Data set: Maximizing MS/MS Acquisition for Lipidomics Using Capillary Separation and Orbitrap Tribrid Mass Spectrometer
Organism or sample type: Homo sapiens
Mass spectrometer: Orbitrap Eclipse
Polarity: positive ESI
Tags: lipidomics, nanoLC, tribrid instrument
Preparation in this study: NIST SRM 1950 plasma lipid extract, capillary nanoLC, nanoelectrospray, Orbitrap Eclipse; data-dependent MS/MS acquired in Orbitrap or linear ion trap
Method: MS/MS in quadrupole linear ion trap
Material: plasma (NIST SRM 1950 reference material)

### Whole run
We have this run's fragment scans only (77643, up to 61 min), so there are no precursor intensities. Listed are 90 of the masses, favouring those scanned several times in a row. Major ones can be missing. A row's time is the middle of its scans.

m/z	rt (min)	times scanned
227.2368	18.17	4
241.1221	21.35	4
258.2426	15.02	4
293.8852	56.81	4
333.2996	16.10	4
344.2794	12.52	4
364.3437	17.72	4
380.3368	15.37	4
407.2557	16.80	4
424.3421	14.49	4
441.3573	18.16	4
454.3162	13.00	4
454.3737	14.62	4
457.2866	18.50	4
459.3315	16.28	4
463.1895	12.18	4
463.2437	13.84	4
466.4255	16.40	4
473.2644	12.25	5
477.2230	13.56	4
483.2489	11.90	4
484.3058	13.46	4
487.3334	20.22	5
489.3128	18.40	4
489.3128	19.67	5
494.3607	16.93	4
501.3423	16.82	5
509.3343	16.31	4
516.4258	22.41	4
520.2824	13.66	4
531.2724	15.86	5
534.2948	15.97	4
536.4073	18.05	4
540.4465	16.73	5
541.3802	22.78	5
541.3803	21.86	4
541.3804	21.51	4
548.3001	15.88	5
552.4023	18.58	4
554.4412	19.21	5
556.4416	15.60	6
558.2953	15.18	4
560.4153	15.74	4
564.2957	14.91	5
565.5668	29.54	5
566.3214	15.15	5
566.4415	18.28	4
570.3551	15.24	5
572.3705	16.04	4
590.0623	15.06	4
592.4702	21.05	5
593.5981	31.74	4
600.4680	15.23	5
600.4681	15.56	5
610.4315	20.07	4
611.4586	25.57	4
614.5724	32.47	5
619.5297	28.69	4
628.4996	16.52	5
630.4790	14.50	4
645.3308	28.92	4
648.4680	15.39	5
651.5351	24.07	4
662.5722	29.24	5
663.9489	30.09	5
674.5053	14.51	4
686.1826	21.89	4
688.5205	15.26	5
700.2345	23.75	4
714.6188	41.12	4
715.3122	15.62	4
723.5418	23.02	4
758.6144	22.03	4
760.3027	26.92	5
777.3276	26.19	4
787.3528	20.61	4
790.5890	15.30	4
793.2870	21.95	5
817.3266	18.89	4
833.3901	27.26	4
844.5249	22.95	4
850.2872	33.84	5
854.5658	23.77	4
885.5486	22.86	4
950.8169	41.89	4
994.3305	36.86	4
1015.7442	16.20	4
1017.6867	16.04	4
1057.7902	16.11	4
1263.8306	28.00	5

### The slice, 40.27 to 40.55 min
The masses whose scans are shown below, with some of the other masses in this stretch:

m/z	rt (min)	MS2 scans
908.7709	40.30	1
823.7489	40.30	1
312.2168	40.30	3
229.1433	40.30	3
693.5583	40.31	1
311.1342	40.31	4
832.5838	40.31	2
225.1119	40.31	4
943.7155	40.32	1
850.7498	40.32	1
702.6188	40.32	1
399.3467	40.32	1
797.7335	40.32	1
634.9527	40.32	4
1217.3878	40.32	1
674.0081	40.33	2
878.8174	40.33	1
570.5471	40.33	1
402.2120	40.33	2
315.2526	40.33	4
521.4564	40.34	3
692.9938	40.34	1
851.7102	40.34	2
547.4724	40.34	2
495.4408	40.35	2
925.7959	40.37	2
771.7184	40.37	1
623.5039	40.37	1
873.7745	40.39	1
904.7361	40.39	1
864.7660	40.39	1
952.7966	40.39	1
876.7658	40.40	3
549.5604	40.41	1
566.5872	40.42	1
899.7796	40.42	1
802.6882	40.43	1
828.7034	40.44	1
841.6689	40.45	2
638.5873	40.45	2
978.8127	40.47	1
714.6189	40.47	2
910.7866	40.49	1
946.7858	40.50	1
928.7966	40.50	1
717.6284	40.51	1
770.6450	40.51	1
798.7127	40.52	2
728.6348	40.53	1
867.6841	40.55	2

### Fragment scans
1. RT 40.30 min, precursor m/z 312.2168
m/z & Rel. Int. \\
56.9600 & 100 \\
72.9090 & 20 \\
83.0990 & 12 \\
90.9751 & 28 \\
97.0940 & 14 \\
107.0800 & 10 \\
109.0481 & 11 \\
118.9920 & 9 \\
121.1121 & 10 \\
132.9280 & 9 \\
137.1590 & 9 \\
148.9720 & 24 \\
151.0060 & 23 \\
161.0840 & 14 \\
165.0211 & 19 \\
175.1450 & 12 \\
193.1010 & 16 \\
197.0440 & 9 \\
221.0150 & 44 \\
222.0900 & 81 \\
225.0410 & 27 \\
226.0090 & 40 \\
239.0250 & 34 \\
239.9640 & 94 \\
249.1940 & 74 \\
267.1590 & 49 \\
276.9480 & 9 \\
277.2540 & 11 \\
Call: Tentative composition C17H30NO4+. Some main peaks are unassigned, so the spectrum may be mixed.

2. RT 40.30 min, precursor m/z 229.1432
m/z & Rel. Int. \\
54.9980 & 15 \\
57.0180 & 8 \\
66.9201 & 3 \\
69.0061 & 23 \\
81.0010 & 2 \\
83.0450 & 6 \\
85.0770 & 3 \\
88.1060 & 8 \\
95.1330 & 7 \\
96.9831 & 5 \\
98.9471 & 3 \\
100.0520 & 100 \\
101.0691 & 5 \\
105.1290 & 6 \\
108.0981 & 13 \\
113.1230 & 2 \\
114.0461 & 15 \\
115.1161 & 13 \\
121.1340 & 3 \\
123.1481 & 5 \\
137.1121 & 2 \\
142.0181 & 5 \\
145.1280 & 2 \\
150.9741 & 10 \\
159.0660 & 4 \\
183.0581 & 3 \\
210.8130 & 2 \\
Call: Tentative composition C12H21O4+. (p = 0.58).
Fragment ions:
- 114.0461: C9H6+•

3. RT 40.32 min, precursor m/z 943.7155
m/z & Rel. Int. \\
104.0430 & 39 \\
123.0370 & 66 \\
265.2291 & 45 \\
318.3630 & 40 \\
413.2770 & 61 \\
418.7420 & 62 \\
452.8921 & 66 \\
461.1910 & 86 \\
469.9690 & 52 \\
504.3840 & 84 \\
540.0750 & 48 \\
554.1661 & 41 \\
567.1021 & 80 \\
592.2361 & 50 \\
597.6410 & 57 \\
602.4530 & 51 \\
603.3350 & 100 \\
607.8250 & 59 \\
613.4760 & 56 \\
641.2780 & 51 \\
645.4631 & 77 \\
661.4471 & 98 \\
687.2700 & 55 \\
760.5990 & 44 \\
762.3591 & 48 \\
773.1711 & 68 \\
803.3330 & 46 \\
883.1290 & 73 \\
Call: Tentative composition C59H100KO6+. This ion alone may not settle the call. Some main peaks are unassigned, so the spectrum may be mixed.

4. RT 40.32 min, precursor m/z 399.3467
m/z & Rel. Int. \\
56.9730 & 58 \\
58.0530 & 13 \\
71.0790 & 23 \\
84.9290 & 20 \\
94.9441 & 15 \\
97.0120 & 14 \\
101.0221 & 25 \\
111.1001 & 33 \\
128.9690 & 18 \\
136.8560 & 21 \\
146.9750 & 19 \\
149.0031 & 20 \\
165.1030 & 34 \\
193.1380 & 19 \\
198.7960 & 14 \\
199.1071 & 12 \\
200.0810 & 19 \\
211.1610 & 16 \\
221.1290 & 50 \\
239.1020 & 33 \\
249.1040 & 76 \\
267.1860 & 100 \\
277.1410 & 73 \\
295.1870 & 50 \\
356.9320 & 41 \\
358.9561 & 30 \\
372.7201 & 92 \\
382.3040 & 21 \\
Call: Tentative composition C24H47O4+. Some main peaks are unassigned, so the spectrum may be mixed.

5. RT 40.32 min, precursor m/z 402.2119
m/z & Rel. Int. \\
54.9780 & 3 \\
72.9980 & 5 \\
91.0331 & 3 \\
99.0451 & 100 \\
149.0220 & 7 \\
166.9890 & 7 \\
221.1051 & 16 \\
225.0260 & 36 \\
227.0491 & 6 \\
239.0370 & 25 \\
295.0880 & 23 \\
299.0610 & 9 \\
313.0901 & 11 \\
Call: Likely siloxane background ion. A better scan would help confirm this. (p = 0.93)

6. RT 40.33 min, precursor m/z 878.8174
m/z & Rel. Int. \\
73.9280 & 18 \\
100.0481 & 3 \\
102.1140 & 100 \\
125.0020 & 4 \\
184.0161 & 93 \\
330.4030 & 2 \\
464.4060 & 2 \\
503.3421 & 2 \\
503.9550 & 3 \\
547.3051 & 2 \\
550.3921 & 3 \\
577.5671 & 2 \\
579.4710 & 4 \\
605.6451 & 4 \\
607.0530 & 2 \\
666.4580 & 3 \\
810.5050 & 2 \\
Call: Tentative composition C55H108NO6+. Some main peaks are unassigned, so the spectrum may be mixed.

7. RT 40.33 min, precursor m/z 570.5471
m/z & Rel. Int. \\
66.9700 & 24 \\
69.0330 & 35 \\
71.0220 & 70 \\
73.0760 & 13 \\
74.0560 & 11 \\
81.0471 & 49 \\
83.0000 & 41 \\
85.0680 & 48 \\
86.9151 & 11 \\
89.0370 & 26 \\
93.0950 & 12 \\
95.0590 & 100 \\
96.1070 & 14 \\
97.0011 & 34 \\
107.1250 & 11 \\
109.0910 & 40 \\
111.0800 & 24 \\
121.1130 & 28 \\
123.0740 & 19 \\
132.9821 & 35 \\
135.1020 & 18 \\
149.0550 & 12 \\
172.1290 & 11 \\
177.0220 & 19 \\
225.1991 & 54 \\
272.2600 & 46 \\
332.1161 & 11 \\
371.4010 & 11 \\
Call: No formula scored well. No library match.

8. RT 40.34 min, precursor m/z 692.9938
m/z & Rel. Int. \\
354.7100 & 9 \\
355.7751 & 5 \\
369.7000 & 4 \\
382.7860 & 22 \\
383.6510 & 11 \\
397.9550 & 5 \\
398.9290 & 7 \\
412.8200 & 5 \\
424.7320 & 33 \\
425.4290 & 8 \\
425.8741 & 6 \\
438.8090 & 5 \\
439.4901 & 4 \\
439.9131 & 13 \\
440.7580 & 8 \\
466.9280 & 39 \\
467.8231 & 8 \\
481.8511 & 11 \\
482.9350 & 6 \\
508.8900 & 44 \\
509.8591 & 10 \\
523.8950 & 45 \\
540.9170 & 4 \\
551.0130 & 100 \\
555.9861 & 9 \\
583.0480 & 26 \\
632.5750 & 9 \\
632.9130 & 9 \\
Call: Likely inorganic or metal-containing ion. (p = 0.65)

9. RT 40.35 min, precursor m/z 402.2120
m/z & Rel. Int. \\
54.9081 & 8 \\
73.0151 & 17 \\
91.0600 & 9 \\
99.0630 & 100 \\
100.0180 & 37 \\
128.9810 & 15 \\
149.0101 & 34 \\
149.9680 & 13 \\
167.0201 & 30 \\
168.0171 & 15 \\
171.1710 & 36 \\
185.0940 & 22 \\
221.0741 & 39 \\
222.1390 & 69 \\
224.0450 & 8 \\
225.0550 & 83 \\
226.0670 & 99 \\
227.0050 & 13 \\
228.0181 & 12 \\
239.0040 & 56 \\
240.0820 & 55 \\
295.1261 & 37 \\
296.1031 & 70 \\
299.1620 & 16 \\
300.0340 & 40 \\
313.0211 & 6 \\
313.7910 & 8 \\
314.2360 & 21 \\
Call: Likely siloxane background ion. A better scan would help confirm this. (p = 0.93)

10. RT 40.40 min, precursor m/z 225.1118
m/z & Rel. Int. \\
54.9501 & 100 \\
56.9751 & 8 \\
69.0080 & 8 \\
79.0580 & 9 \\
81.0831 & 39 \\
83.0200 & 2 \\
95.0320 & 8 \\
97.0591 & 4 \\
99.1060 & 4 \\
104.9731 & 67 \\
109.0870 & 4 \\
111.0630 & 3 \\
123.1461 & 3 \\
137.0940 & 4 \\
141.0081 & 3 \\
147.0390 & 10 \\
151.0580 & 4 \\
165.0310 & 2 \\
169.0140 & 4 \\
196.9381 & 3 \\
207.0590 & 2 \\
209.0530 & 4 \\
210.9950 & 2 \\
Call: Ion formula C12H17O4+; adduct and structure open. A better scan would help confirm this.

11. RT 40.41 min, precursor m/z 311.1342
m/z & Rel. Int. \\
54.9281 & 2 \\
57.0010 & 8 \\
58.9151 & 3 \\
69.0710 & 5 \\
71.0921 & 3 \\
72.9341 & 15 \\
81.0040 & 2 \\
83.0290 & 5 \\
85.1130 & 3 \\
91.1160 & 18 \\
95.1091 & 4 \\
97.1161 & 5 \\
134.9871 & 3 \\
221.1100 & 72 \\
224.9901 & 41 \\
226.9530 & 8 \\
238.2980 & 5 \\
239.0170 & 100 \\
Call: Likely siloxane background ion. A better scan would help confirm this. (p = 0.93)

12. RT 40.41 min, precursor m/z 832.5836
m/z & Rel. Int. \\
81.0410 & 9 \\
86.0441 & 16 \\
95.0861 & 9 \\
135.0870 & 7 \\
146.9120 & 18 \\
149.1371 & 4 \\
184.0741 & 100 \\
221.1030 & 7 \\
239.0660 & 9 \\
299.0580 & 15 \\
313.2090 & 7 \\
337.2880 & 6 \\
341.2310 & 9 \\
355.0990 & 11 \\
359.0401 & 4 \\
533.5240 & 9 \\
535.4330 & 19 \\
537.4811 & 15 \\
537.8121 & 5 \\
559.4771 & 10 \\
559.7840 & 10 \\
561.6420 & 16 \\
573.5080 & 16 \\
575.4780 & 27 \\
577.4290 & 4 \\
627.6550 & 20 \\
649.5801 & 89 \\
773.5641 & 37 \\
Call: [M+H]+ of PC 40:7, C48H82NO8P (rule-based lipid annotation).
Fragment ions:
- 95.0861: C7H11+
- 337.2880: C25H37+
- 341.2310: C19H33O5+
- 535.4330: C33H59O5+
- 575.4780: C33H68O5P+

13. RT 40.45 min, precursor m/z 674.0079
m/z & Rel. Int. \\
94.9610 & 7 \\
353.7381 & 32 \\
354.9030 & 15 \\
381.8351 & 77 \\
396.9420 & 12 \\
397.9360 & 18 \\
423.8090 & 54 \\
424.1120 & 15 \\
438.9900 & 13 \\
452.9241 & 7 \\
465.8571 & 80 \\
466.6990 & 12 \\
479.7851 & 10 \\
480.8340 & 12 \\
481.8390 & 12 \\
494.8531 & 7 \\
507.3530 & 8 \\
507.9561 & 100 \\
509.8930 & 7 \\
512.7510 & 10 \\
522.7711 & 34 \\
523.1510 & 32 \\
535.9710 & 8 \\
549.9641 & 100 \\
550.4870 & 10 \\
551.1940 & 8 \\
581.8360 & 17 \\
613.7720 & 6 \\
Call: Likely inorganic or metal-containing ion. (p = 0.65)

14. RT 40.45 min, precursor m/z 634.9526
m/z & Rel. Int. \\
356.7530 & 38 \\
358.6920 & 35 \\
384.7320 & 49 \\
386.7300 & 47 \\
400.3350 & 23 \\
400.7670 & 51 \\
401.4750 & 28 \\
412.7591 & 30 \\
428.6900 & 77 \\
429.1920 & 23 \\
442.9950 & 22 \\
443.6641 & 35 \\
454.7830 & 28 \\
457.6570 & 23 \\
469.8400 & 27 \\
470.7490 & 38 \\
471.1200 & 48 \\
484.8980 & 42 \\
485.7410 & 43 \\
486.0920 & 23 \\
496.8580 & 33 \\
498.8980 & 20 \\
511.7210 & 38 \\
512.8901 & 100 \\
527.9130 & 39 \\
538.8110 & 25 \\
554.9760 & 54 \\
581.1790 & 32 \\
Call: Likely inorganic or metal-containing ion. (p = 0.65)

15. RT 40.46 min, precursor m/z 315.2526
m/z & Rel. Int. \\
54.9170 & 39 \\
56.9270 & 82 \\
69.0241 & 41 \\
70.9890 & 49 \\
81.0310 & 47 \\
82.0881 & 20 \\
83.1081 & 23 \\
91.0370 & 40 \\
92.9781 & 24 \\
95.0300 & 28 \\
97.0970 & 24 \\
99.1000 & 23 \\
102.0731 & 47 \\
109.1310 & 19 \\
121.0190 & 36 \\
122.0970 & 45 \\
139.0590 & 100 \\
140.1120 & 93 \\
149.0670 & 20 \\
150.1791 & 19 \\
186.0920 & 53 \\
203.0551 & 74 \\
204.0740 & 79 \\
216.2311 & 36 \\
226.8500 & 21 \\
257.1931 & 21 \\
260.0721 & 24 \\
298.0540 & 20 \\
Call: Ion formula C18H35O4+; adduct and structure open. A better scan would help confirm this. Some main peaks are unassigned, so the spectrum may be mixed.

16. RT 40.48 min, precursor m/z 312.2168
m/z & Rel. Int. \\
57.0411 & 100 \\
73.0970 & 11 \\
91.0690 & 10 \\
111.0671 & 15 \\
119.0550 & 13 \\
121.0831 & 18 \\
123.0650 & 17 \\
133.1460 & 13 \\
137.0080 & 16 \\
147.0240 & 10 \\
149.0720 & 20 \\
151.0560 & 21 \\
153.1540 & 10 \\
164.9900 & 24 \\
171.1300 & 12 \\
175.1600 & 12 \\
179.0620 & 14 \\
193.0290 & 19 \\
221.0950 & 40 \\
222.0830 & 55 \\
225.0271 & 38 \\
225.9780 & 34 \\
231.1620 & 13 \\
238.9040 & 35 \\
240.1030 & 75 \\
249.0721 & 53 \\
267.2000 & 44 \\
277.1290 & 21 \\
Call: Tentative composition C17H30NO4+. Some main peaks are unassigned, so the spectrum may be mixed.

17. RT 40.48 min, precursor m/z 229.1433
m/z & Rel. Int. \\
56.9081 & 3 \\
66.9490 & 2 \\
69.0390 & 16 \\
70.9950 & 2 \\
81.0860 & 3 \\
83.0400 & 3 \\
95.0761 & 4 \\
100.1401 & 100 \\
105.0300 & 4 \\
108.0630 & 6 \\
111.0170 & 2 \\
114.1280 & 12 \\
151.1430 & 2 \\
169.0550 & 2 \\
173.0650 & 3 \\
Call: Tentative composition C12H21O4+. This ion alone may not settle the call. Some main peaks are unassigned, so the spectrum may be mixed.

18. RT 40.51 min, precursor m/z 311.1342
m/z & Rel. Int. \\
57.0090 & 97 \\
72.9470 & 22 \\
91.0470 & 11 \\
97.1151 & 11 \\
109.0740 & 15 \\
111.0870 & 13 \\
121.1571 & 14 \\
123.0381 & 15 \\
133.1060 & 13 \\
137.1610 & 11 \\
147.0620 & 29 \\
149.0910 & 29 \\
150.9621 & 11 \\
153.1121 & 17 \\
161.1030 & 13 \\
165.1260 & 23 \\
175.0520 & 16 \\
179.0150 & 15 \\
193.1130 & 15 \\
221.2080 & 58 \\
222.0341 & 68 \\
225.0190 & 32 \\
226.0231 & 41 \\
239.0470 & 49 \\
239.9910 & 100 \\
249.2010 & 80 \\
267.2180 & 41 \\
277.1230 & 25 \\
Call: Likely siloxane background ion. A better scan would help confirm this. (p = 0.93)

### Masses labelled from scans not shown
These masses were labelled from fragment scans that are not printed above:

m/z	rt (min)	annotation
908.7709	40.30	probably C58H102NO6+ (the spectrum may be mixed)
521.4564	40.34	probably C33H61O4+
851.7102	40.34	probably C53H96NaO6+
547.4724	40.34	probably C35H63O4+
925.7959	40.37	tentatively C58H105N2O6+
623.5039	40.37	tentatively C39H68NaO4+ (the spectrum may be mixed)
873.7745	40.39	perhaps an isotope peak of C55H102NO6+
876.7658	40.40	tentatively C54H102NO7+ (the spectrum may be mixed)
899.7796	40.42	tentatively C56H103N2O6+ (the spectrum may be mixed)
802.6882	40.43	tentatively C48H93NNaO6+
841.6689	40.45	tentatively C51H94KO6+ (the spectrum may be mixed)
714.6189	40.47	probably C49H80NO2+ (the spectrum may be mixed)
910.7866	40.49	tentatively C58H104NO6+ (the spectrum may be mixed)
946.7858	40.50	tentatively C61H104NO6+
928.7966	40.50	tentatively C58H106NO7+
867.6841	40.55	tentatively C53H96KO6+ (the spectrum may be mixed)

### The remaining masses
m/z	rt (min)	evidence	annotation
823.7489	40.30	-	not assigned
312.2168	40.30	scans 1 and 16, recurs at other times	tentatively C17H30NO4+ (the spectrum may be mixed) (perhaps background, or a peak's tail)
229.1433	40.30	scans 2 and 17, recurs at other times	tentatively C12H21O4+ (perhaps background, or a peak's tail)
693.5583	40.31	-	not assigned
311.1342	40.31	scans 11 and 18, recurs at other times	probably a siloxane background ion (perhaps background, or a peak's tail)
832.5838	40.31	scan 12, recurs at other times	PC 40:7, C48H82NO8P [M+H]+ (perhaps background, or a peak's tail)
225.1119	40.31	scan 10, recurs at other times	probably C12H17O4+ (perhaps background, or a peak's tail)
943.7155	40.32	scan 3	tentatively C59H100KO6+ (the spectrum may be mixed)
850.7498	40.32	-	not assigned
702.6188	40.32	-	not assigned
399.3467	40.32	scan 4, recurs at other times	tentatively C24H47O4+ (the spectrum may be mixed) (perhaps background, or a peak's tail)
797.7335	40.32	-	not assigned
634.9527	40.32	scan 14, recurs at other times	probably an inorganic or metal-containing ion (perhaps background, or a peak's tail)
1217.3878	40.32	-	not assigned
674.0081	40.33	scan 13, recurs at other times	probably an inorganic or metal-containing ion (perhaps background, or a peak's tail)
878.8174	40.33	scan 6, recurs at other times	tentatively C55H108NO6+ (the spectrum may be mixed) (perhaps background, or a peak's tail)
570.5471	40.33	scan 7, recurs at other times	not assigned (perhaps background, or a peak's tail)
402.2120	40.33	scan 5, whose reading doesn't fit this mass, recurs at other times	not assigned (perhaps background, or a peak's tail)
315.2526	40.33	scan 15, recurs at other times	probably C18H35O4+ (the spectrum may be mixed) (perhaps background, or a peak's tail)
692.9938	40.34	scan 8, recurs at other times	probably an inorganic or metal-containing ion (perhaps background, or a peak's tail)
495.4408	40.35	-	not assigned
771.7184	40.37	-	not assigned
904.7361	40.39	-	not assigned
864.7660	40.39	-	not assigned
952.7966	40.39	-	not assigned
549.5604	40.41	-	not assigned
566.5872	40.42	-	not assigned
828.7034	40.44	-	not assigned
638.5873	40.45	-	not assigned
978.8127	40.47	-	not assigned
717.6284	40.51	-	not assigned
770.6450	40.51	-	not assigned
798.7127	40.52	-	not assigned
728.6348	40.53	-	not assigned